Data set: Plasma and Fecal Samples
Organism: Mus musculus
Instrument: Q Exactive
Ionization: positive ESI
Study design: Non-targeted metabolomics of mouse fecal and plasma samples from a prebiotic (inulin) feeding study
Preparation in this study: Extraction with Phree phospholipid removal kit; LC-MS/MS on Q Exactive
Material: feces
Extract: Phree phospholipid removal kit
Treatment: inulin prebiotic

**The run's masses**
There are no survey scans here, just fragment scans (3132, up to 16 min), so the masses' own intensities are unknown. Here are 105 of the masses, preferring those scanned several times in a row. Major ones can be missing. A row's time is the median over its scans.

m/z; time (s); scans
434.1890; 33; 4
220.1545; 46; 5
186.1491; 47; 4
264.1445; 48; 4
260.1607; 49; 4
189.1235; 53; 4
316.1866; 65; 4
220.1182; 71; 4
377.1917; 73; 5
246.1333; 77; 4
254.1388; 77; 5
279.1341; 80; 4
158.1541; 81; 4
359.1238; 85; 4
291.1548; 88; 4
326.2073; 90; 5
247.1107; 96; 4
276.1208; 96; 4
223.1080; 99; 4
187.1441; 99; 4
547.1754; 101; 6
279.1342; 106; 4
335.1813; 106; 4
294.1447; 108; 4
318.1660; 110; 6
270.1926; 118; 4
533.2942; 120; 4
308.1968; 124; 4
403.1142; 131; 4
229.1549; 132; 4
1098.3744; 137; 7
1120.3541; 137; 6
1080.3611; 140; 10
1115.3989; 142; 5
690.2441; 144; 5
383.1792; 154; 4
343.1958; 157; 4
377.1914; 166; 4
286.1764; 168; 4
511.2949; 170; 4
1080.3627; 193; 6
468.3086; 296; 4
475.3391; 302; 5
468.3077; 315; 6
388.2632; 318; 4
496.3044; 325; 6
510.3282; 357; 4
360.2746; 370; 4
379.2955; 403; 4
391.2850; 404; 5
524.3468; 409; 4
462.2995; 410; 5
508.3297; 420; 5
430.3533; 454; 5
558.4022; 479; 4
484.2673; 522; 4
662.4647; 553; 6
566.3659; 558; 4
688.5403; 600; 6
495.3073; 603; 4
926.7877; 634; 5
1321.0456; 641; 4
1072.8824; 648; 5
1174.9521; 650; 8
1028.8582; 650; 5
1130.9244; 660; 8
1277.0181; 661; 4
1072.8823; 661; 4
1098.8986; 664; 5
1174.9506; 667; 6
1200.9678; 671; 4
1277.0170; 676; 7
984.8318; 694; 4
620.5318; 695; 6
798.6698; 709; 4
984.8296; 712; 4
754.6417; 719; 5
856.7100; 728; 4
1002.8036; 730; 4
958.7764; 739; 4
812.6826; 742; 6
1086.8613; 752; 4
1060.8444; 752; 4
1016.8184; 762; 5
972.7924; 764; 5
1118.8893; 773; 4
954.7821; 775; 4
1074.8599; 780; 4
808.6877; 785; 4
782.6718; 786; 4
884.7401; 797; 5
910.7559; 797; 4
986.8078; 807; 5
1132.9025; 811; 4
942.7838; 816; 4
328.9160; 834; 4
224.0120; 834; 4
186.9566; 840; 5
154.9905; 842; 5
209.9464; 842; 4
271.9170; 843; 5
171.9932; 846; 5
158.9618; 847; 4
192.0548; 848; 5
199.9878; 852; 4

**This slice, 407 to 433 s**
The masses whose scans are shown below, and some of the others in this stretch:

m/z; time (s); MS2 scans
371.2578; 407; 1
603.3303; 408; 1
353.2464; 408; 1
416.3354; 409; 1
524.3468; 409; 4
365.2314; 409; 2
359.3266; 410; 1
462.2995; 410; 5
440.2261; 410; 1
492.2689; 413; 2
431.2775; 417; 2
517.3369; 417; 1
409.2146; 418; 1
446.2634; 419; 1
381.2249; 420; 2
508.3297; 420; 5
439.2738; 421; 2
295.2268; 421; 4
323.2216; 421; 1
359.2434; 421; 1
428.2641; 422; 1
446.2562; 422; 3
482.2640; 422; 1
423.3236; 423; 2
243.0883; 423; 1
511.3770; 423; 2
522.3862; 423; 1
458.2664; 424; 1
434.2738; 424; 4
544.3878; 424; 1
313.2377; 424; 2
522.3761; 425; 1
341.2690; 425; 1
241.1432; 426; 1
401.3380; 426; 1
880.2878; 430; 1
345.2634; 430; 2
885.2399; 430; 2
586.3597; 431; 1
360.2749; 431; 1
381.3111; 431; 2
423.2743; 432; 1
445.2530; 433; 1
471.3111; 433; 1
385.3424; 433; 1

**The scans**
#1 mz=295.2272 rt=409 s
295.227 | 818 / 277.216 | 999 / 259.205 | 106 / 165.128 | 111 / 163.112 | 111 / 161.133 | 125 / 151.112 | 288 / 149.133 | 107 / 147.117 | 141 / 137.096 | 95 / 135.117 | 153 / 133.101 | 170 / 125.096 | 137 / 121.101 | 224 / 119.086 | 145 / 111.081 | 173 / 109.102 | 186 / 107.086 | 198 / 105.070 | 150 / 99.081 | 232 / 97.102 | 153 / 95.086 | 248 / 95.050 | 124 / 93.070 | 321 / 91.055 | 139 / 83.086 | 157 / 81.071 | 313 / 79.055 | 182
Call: Likely formula C18H30O3 ([M+H]+, ion C18H31O3+).
Peak formulas, by exact mass:
  79.055 C6H7+
  81.071 C6H9+
  83.086 C6H11+
  91.055 C7H7+
  93.070 C7H9+
  95.050 C6H7O+
  95.086 C7H11+
  97.102 C7H13+
  99.081 C6H11O+
  105.070 C8H9+
  107.086 C8H11+
  109.102 C8H13+
  111.081 C7H11O+
  119.086 C9H11+
  121.101 C9H13+
  125.096 C8H13O+
  133.101 C10H13+
  135.117 C10H15+
  137.096 C9H13O+
  147.117 C11H15+
  149.133 C11H17+
  151.112 C10H15O+
  161.133 C12H17+
  163.112 C11H15O+
  165.128 C11H17O+
  259.205 C18H27O+
  277.216 C18H29O2+
  295.227 precursor

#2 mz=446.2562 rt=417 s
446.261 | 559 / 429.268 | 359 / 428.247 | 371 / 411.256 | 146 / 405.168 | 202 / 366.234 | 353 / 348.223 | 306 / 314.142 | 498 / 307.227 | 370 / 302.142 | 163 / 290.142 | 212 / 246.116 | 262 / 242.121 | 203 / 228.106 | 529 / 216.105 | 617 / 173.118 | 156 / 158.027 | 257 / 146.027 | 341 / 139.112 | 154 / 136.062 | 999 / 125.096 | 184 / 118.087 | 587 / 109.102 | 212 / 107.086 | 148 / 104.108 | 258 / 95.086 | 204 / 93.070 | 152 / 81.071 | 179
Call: Likely formula C22H39NO6S ([M+H]+, ion C22H40NO6S+). This scan alone may not settle the call.
Peak formulas, by exact mass:
  81.071 C6H9+
  93.070 C7H9+
  95.086 C7H11+
  104.108 C5H14NO+
  107.086 C8H11+
  109.102 C8H13+
  118.087 C5H12NO2+
  125.096 C8H13O+
  139.112 C9H15O+
  146.027 C5H8NO2S+
  158.027 C6H8NO2S+
  173.118 C9H17O3+
  216.105 C10H18NO2S+
  228.106 C11H18NO2S+
  242.121 C12H20NO2S+
  246.116 C11H20NO3S+
  290.142 C13H24NO4S+
  302.142 C14H24NO4S+
  307.227 C19H31O3+
  314.142 C15H24NO4S+
  428.247 C22H38NO5S+
  446.261 precursor

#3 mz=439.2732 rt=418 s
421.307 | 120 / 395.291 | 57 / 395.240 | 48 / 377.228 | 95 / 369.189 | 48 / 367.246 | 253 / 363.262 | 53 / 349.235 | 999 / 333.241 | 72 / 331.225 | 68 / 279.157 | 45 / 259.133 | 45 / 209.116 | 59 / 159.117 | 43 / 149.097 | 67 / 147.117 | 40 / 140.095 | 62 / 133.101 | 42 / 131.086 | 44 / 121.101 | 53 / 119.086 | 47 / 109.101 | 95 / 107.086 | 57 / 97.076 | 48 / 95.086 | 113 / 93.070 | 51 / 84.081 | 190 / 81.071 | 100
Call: Small ions: 149.097 C10H13O+, 121.101 C9H13+, 109.101 C8H13+, 107.086 C8H11+, 95.086 C7H11+, 93.070 C7H9+, 84.081 C5H10N+, 81.071 C6H9+. Often a marker: 84.081 (lysine or pipecolate immonium); isomers are possible.

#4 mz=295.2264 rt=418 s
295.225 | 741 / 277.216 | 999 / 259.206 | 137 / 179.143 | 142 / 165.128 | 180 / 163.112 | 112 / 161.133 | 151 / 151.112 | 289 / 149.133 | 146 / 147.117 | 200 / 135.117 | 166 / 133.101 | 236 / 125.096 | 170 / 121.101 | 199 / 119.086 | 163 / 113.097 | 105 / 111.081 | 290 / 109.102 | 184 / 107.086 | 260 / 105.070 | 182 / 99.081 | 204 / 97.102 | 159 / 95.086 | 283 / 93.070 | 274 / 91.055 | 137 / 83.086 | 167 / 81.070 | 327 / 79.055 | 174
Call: C18H30O3, [M+H]+: FA 18:3;O or an isomer (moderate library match). The places of the oxygens and of any double bond are not determined. Belongs to fatty acid.
Peak formulas, by exact mass:
  79.055 C6H7+
  81.070 C6H9+
  83.086 C6H11+
  91.055 C7H7+
  93.070 C7H9+
  95.086 C7H11+
  97.102 C7H13+
  99.081 C6H11O+
  105.070 C8H9+
  107.086 C8H11+
  109.102 C8H13+
  111.081 C7H11O+
  119.086 C9H11+
  121.101 C9H13+
  133.101 C10H13+
  135.117 C10H15+
  147.117 C11H15+
  149.133 C11H17+
  151.112 C10H15O+
  161.133 C12H17+
  163.112 C11H15O+
  165.128 C11H17O+
  179.143 C12H19O+
  259.206 C18H27O+
  277.216 C18H29O2+
  295.225 precursor

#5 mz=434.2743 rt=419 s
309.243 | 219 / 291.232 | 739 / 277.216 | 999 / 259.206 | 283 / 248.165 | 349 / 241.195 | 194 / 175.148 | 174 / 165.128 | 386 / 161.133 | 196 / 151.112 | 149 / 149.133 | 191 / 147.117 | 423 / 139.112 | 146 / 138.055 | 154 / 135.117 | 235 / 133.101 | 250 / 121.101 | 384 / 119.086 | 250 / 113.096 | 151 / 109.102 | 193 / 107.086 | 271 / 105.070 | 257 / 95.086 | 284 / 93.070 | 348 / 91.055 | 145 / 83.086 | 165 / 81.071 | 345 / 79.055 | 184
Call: Likely formula C21H36O8 ([M+NH4]+, ion C21H40NO8+). This scan alone may not settle the call.
Peak formulas, by exact mass:
  79.055 C6H7+
  81.071 C6H9+
  83.086 C6H11+
  91.055 C7H7+
  93.070 C7H9+
  95.086 C7H11+
  105.070 C8H9+
  107.086 C8H11+
  109.102 C8H13+
  113.096 C7H13O+
  119.086 C9H11+
  121.101 C9H13+
  133.101 C10H13+
  135.117 C10H15+
  139.112 C9H15O+
  147.117 C11H15+
  149.133 C11H17+
  151.112 C10H15O+
  161.133 C12H17+
  165.128 C11H17O+
  175.148 C13H19+
  241.195 C18H25+
  259.206 C18H27O+
  277.216 C18H29O2+
  291.232 C19H31O2+
  309.243 C19H33O3+

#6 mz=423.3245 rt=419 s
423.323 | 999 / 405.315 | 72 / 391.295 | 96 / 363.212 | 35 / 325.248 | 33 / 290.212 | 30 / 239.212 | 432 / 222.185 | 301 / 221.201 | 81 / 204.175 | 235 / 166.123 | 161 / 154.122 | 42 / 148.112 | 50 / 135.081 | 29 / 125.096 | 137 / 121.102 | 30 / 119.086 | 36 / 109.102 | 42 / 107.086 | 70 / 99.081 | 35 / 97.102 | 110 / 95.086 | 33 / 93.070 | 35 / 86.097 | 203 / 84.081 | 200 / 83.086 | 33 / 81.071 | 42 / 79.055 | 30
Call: Neutral losses: H2O to 405.315. Small ions: 166.123 C10H16NO+, 148.112 C10H14N+, 135.081 C9H11O+, 125.096 C8H13O+, 121.102 C9H13+, 119.086 C9H11+, 109.102 C8H13+, 107.086 C8H11+, 99.081 C6H11O+, 97.102 C7H13+, 95.086 C7H11+, 93.070 C7H9+, 86.097 C5H12N+, 84.081 C5H10N+, 83.086 C6H11+, 81.071 C6H9+, 79.055 C6H7+. Often a marker: 86.097 (leucine or isoleucine immonium), 84.081 (lysine or pipecolate immonium); isomers are possible.

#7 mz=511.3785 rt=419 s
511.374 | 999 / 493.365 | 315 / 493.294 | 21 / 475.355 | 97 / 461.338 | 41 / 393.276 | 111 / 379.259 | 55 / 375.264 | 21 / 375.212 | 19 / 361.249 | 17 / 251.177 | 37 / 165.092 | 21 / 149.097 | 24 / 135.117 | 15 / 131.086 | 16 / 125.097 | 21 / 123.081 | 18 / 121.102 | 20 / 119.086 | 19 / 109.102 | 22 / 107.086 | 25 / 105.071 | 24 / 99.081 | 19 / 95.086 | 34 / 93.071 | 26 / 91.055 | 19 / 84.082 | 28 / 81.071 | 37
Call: Small ions: 165.092 C10H13O2+, 149.097 C10H13O+, 131.086 C10H11+, 125.097 C8H13O+, 123.081 C8H11O+, 121.102 C9H13+, 119.086 C9H11+, 109.102 C8H13+, 105.071 C8H9+, 99.081 C6H11O+, 95.086 C7H11+, 81.071 C6H9+.

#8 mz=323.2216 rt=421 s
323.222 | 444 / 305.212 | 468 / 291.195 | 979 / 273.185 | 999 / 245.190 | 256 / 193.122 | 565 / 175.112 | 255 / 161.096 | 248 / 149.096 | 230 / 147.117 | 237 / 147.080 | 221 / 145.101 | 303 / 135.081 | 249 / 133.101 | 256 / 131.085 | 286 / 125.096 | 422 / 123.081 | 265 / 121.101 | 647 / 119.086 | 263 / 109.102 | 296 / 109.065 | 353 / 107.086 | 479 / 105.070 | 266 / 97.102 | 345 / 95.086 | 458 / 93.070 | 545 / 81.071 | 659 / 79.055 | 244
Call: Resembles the [M+H-H2O]+ spectrum of FA 18:3;O2 (m/z 293.2111); the precursor differs by +CH2O. (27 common, 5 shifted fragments) That gives C19H31O4+. Treat the relationship as a lead only.
Peak formulas, by exact mass:
  79.055 C6H7+
  81.071 C6H9+
  93.070 C7H9+
  95.086 C7H11+
  97.102 C7H13+
  105.070 C8H9+
  107.086 C8H11+
  109.065 C7H9O+
  109.102 C8H13+
  119.086 C9H11+
  121.101 C9H13+
  123.081 C8H11O+
  125.096 C8H13O+
  131.085 C10H11+
  133.101 C10H13+
  135.081 C9H11O+
  145.101 C11H13+
  147.080 C10H11O+
  147.117 C11H15+
  149.096 C10H13O+
  161.096 C11H13O+
  175.112 C12H15O+
  193.122 C12H17O2+
  305.212 C19H29O3+
  323.222 precursor

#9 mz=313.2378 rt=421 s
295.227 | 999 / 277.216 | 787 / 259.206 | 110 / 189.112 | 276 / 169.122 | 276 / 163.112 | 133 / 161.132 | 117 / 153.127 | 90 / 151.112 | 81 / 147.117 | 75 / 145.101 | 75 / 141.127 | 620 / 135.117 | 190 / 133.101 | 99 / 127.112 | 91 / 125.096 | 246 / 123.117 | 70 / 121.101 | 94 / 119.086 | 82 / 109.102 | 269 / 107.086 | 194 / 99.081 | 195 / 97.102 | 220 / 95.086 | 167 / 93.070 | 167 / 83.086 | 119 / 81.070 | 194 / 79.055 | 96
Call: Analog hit: FA 18:2;O3 | [M+H-H2O]+ | delta +2.0157 | +H2. (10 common, 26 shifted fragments) Ion formula C18H33O4+. The link is tentative.
Peak formulas, by exact mass:
  79.055 C6H7+
  81.070 C6H9+
  83.086 C6H11+
  93.070 C7H9+
  95.086 C7H11+
  97.102 C7H13+
  99.081 C6H11O+
  107.086 C8H11+
  109.102 C8H13+
  119.086 C9H11+
  121.101 C9H13+
  123.117 C9H15+
  125.096 C8H13O+
  127.112 C8H15O+
  133.101 C10H13+
  135.117 C10H15+
  145.101 C11H13+
  147.117 C11H15+
  151.112 C10H15O+
  153.127 C10H17O+
  161.132 C12H17+
  163.112 C11H15O+
  259.206 C18H27O+
  277.216 C18H29O2+
  295.227 C18H31O3+

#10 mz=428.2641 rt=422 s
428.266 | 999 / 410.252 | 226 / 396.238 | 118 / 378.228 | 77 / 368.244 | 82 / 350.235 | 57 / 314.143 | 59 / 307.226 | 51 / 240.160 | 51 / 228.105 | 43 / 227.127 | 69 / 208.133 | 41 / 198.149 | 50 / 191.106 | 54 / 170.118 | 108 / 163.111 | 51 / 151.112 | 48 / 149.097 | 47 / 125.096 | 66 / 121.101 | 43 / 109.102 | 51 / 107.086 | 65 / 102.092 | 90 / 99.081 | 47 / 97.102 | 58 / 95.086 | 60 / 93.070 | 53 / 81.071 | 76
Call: Ion formula C22H38NO7+; adduct and structure open.
Peak formulas, by exact mass:
  81.071 C6H9+
  93.070 C7H9+
  95.086 C7H11+
  97.102 C7H13+
  99.081 C6H11O+
  102.092 C5H12NO+
  107.086 C8H11+
  109.102 C8H13+
  121.101 C9H13+
  125.096 C8H13O+
  149.097 C10H13O+
  151.112 C10H15O+
  163.111 C11H15O+
  170.118 C9H16NO2+
  191.106 C12H15O2+
  198.149 C11H20NO2+
  208.133 C12H18NO2+
  227.127 C12H19O4+
  240.160 C13H22NO3+
  307.226 C19H31O3+
  350.235 C20H32NO4+
  368.244 C20H34NO5+
  378.228 C21H32NO5+
  396.238 C21H34NO6+
  428.266 precursor

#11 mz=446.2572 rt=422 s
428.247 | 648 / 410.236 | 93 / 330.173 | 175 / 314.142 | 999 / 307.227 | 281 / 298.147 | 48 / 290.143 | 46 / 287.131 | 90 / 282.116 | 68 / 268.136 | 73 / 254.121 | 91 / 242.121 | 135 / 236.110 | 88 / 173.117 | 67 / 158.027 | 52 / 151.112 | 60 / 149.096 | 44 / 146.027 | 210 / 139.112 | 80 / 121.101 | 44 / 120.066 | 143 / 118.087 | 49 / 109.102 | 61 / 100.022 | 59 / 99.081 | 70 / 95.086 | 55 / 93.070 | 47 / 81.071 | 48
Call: Likely formula C22H39NO6S ([M+H]+, ion C22H40NO6S+).
Peak formulas, by exact mass:
  81.071 C6H9+
  93.070 C7H9+
  95.086 C7H11+
  99.081 C6H11O+
  100.022 C4H6NS+
  109.102 C8H13+
  118.087 C5H12NO2+
  120.066 C4H10NO3+
  121.101 C9H13+
  139.112 C9H15O+
  146.027 C5H8NO2S+
  149.096 C10H13O+
  151.112 C10H15O+
  158.027 C6H8NO2S+
  173.117 C9H17O3+
  236.110 C13H18NOS+
  242.121 C12H20NO2S+
  254.121 C13H20NO2S+
  268.136 C14H22NO2S+
  287.131 C14H23O4S+
  290.143 C13H24NO4S+
  298.147 C15H24NO3S+
  307.227 C19H31O3+
  314.142 C15H24NO4S+
  330.173 C16H28NO4S+
  410.236 C22H36NO4S+
  428.247 C22H38NO5S+

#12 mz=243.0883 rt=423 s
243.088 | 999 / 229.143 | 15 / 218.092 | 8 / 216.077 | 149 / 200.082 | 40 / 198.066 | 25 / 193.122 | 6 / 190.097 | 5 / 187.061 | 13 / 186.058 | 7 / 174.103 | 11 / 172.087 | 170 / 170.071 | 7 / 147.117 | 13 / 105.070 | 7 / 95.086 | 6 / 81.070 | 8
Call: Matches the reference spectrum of lumichrome. Formula C12H10N4O2, ion [M+H]+, structure [nH]1c(=O)[nH]c(=O)c2nc3cc(C)c(C)cc3nc12. Compound class: Pteridines and derivatives.
Peak formulas, by exact mass:
  172.087 C10H10N3+
  198.066 C11H8N3O+
  200.082 C11H10N3O+
  216.077 C11H10N3O2+
  243.088 precursor

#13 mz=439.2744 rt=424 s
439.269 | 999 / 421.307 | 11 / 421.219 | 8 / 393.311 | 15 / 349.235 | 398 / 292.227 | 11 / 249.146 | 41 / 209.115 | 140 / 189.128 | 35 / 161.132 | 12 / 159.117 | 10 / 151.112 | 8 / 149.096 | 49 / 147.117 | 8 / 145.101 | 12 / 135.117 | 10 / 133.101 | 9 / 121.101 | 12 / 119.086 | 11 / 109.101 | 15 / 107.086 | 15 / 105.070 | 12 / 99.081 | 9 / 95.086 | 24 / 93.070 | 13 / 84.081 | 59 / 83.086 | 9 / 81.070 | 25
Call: Small ions: 149.096 C10H13O+, 95.086 C7H11+, 84.081 C5H10N+, 81.070 C6H9+.

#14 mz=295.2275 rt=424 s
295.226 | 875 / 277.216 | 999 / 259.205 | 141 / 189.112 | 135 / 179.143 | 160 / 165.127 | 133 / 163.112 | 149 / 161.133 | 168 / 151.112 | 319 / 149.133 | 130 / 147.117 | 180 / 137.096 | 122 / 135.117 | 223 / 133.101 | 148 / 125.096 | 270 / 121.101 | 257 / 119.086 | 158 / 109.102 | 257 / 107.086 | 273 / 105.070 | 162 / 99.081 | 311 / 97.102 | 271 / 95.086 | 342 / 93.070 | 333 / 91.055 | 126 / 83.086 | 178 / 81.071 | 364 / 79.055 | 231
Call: Ion formula C18H31O3+; adduct and structure open.
Peak formulas, by exact mass:
  79.055 C6H7+
  81.071 C6H9+
  83.086 C6H11+
  91.055 C7H7+
  93.070 C7H9+
  95.086 C7H11+
  97.102 C7H13+
  99.081 C6H11O+
  105.070 C8H9+
  107.086 C8H11+
  109.102 C8H13+
  119.086 C9H11+
  121.101 C9H13+
  125.096 C8H13O+
  133.101 C10H13+
  135.117 C10H15+
  137.096 C9H13O+
  147.117 C11H15+
  149.133 C11H17+
  151.112 C10H15O+
  161.133 C12H17+
  163.112 C11H15O+
  165.127 C11H17O+
  179.143 C12H19O+
  259.205 C18H27O+
  277.216 C18H29O2+
  295.226 precursor

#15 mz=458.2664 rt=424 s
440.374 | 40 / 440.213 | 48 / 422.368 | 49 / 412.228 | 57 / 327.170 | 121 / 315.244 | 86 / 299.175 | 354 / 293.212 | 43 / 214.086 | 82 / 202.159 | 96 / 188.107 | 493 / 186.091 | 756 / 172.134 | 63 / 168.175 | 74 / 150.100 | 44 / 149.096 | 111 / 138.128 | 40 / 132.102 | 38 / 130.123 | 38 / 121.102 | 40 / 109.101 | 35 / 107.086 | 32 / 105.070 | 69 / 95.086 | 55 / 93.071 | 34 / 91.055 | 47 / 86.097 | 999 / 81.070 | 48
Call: Small ions: 172.134 C9H18NO2+, 168.175 C11H22N+, 149.096 C10H13O+, 105.070 C8H9+, 95.086 C7H11+, 86.097 C5H12N+. Often a marker: 86.097 (leucine or isoleucine immonium); isomers are possible.

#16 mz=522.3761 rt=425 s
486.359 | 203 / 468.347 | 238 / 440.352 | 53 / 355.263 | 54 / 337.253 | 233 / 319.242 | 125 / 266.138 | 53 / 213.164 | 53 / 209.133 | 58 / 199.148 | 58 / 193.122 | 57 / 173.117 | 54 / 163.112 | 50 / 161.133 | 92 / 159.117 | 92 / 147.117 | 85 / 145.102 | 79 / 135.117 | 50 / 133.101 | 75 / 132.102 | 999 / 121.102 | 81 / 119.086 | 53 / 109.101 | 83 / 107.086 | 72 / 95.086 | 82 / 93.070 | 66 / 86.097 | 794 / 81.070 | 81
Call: Likely formula C30H51NO6 ([M+H]+, ion C30H52NO6+).
Peak formulas, by exact mass:
  81.070 C6H9+
  86.097 C5H12N+
  93.070 C7H9+
  95.086 C7H11+
  107.086 C8H11+
  109.101 C8H13+
  119.086 C9H11+
  121.102 C9H13+
  132.102 C6H14NO2+
  133.101 C10H13+
  135.117 C10H15+
  145.102 C11H13+
  147.117 C11H15+
  159.117 C12H15+
  161.133 C12H17+
  163.112 C11H15O+
  173.117 C9H17O3+
  193.122 C12H17O2+
  199.148 C15H19+
  209.133 C16H17+
  213.164 C16H21+
  440.352 C29H46NO2+
  468.347 C30H46NO3+
  486.359 C30H48NO4+
Ranked candidates for C30H51NO6 [M+H]+:
  CC(C)CC(NC(=O)CCC(C)C1CCC2C3C(O)C(O)C4CC(O)CCC4(C)C3CCC12C)C(=O)O (in silico): 0.20
  Ile/Leu-gMCA, CCC(C)C(NC(=O)CCC(C)C1CCC2C3C(O)C(O)C4CC(O)CCC4(C)C3CCC12C)C(=O)O (in silico): 0.03
  other: 0.77

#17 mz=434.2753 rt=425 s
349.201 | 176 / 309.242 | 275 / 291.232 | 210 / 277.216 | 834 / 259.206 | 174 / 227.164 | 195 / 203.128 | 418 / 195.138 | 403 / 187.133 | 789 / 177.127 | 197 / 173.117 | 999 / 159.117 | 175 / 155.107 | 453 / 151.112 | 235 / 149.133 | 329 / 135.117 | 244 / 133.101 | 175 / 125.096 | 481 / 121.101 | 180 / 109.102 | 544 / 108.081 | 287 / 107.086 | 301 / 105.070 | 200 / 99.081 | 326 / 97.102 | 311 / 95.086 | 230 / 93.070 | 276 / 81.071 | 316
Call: Ion formula C21H40NO8+; adduct and structure open. This scan alone may not settle the call.
Peak formulas, by exact mass:
  81.071 C6H9+
  93.070 C7H9+
  95.086 C7H11+
  97.102 C7H13+
  99.081 C6H11O+
  105.070 C8H9+
  107.086 C8H11+
  109.102 C8H13+
  121.101 C9H13+
  125.096 C8H13O+
  133.101 C10H13+
  135.117 C10H15+
  149.133 C11H17+
  151.112 C10H15O+
  155.107 C9H15O2+
  159.117 C12H15+
  173.117 C9H17O3+
  177.127 C12H17O+
  187.133 C10H19O3+
  195.138 C12H19O2+
  203.128 C10H19O4+
  227.164 C13H23O3+
  259.206 C18H27O+
  277.216 C18H29O2+
  291.232 C19H31O2+
  309.242 C19H33O3+
  349.201 C20H29O5+

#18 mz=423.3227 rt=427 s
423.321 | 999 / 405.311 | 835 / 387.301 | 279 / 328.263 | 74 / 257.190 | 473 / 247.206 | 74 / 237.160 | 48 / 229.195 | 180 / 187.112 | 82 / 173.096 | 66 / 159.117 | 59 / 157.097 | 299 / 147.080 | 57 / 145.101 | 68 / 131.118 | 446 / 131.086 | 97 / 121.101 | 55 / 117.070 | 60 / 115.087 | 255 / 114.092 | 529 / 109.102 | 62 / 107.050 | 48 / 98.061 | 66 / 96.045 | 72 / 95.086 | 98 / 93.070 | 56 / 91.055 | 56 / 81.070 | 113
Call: Likely formula C24H42N2O4 ([M+H]+, ion C24H43N2O4+).
Peak formulas, by exact mass:
  81.070 C6H9+
  91.055 C7H7+
  93.070 C7H9+
  95.086 C7H11+
  96.045 C5H6NO+
  98.061 C5H8NO+
  107.050 C7H7O+
  109.102 C8H13+
  114.092 C6H12NO+
  115.087 C5H11N2O+
  117.070 C9H9+
  121.101 C9H13+
  131.086 C10H11+
  131.118 C6H15N2O+
  145.101 C11H13+
  147.080 C10H11O+
  157.097 C7H13N2O2+
  159.117 C12H15+
  173.096 C12H13O+
  187.112 C13H15O+
  229.195 C17H25+
  237.160 C13H21N2O2+
  247.206 C17H27O+
  328.263 C22H34NO+
  387.301 C24H39N2O2+
  405.311 C24H41N2O3+
  423.321 precursor

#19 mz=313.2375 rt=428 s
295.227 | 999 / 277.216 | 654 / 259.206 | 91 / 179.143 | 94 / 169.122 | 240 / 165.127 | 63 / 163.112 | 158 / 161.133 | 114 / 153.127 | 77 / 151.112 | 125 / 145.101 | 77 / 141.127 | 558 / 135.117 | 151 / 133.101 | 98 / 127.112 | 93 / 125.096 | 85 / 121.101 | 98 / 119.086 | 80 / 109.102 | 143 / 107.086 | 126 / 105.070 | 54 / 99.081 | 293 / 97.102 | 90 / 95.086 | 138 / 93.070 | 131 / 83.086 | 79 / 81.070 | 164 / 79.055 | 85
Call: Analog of FA 18:2;O; mass difference +15.9949, +O. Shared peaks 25, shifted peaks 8. So [M+H]+ of C18H32O4. Probably an extra oxygen (hydroxylated or oxidized form); the site is not known. The scaffold is a hypothesis.
Peak formulas, by exact mass:
  79.055 C6H7+
  81.070 C6H9+
  83.086 C6H11+
  93.070 C7H9+
  95.086 C7H11+
  97.102 C7H13+
  99.081 C6H11O+
  105.070 C8H9+
  107.086 C8H11+
  109.102 C8H13+
  119.086 C9H11+
  121.101 C9H13+
  125.096 C8H13O+
  127.112 C8H15O+
  133.101 C10H13+
  135.117 C10H15+
  145.101 C11H13+
  151.112 C10H15O+
  153.127 C10H17O+
  161.133 C12H17+
  163.112 C11H15O+
  165.127 C11H17O+
  169.122 C10H17O2+
  179.143 C12H19O+
  259.206 C18H27O+
  277.216 C18H29O2+
  295.227 C18H31O3+

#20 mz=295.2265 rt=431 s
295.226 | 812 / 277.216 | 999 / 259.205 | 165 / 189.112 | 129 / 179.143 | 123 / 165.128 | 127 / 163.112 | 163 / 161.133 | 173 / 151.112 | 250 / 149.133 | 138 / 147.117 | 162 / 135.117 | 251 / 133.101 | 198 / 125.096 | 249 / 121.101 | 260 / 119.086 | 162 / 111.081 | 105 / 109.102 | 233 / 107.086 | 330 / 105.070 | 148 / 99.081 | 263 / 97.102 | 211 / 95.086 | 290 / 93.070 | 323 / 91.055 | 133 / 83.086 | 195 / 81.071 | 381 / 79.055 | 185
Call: Ion formula C18H31O3+; adduct and structure open. Likely class: Fatty Acyls.
Peak formulas, by exact mass:
  79.055 C6H7+
  81.071 C6H9+
  83.086 C6H11+
  91.055 C7H7+
  93.070 C7H9+
  95.086 C7H11+
  97.102 C7H13+
  99.081 C6H11O+
  105.070 C8H9+
  107.086 C8H11+
  109.102 C8H13+
  111.081 C7H11O+
  119.086 C9H11+
  121.101 C9H13+
  125.096 C8H13O+
  133.101 C10H13+
  135.117 C10H15+
  147.117 C11H15+
  149.133 C11H17+
  151.112 C10H15O+
  161.133 C12H17+
  163.112 C11H15O+
  165.128 C11H17O+
  179.143 C12H19O+
  259.205 C18H27O+
  277.216 C18H29O2+
  295.226 precursor

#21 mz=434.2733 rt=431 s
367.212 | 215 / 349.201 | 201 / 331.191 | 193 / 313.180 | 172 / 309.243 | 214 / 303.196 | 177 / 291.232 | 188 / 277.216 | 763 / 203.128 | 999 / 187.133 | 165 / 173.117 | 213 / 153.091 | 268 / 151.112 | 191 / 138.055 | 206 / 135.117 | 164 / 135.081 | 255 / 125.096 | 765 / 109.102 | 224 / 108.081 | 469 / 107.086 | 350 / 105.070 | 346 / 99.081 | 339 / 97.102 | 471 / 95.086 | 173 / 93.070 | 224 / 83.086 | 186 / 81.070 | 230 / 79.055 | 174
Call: Ion formula probably C21H40NO8+. This scan alone may not settle the call.
Peak formulas, by exact mass:
  79.055 C6H7+
  81.070 C6H9+
  83.086 C6H11+
  93.070 C7H9+
  95.086 C7H11+
  97.102 C7H13+
  99.081 C6H11O+
  105.070 C8H9+
  107.086 C8H11+
  109.102 C8H13+
  125.096 C8H13O+
  135.081 C9H11O+
  135.117 C10H15+
  151.112 C10H15O+
  153.091 C9H13O2+
  173.117 C9H17O3+
  187.133 C10H19O3+
  203.128 C10H19O4+
  277.216 C18H29O2+
  291.232 C19H31O2+
  303.196 C19H27O3+
  309.243 C19H33O3+
  331.191 C20H27O4+
  349.201 C20H29O5+
  367.212 C20H31O6+

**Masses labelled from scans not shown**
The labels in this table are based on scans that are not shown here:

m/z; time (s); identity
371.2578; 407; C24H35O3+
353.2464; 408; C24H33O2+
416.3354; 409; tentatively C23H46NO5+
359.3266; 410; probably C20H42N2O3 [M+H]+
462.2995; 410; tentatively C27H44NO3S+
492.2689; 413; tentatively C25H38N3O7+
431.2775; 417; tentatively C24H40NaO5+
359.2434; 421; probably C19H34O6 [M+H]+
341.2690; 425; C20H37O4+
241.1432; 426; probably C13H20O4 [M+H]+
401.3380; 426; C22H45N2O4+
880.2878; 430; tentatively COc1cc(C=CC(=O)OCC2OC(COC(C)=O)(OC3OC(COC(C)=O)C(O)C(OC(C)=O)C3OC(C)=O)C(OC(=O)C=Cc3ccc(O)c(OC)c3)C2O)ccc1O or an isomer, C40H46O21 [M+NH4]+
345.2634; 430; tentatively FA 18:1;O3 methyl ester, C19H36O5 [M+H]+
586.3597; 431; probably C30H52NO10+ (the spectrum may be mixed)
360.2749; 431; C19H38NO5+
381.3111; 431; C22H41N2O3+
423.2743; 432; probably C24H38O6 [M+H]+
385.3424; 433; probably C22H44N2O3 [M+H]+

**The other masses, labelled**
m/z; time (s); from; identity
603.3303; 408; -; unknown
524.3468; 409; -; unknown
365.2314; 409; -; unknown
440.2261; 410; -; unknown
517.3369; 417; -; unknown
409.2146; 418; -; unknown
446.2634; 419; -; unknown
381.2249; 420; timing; probably [M+Na]+ of the molecule that gives 359.2434 (C19H34O6)
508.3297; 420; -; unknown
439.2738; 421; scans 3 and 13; unknown
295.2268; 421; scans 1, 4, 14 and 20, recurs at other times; tentatively FA 18:3;O or an isomer, C18H30O3 [M+H]+ (perhaps background, or a peak's tail)
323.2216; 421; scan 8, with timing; probably [M+H-2H2O]+ of the molecule that gives 359.2434 (C19H34O6)
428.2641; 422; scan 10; C22H38NO7+
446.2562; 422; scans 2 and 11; probably C22H39NO6S [M+H]+
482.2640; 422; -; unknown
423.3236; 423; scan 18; probably C24H42N2O4 [M+H]+
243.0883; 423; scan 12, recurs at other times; putatively lumichrome, C12H10N4O2 [M+H]+ (perhaps background, or a peak's tail)
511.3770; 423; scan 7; unknown
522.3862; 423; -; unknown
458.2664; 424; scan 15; unknown
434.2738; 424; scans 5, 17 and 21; probably C21H36O8 [M+NH4]+
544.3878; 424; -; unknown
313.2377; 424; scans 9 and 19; probably C18H32O4 [M+H]+
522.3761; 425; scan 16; probably C30H51NO6 [M+H]+
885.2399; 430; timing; probably [M+Na]+ of the molecule that gives 880.2878 (C40H46O21)
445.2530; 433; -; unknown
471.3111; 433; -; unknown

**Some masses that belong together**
- At 421 s, 3 masses probably come from one molecule, C19H34O6: 359.2434 [M+H]+, 381.2249 [M+Na]+ and 323.2216 [M+H-2H2O]+.
- At 430 s, 2 masses probably come from one molecule, tentatively COc1cc(C=CC(=O)OCC2OC(COC(C)=O)(OC3OC(COC(C)=O)C(O)C(OC(C)=O)C3OC(C)=O)C(OC(=O)C=Cc3ccc(O)c(OC)c3)C2O)ccc1O or an isomer (C40H46O21): 880.2878 [M+NH4]+ and 885.2399 [M+Na]+.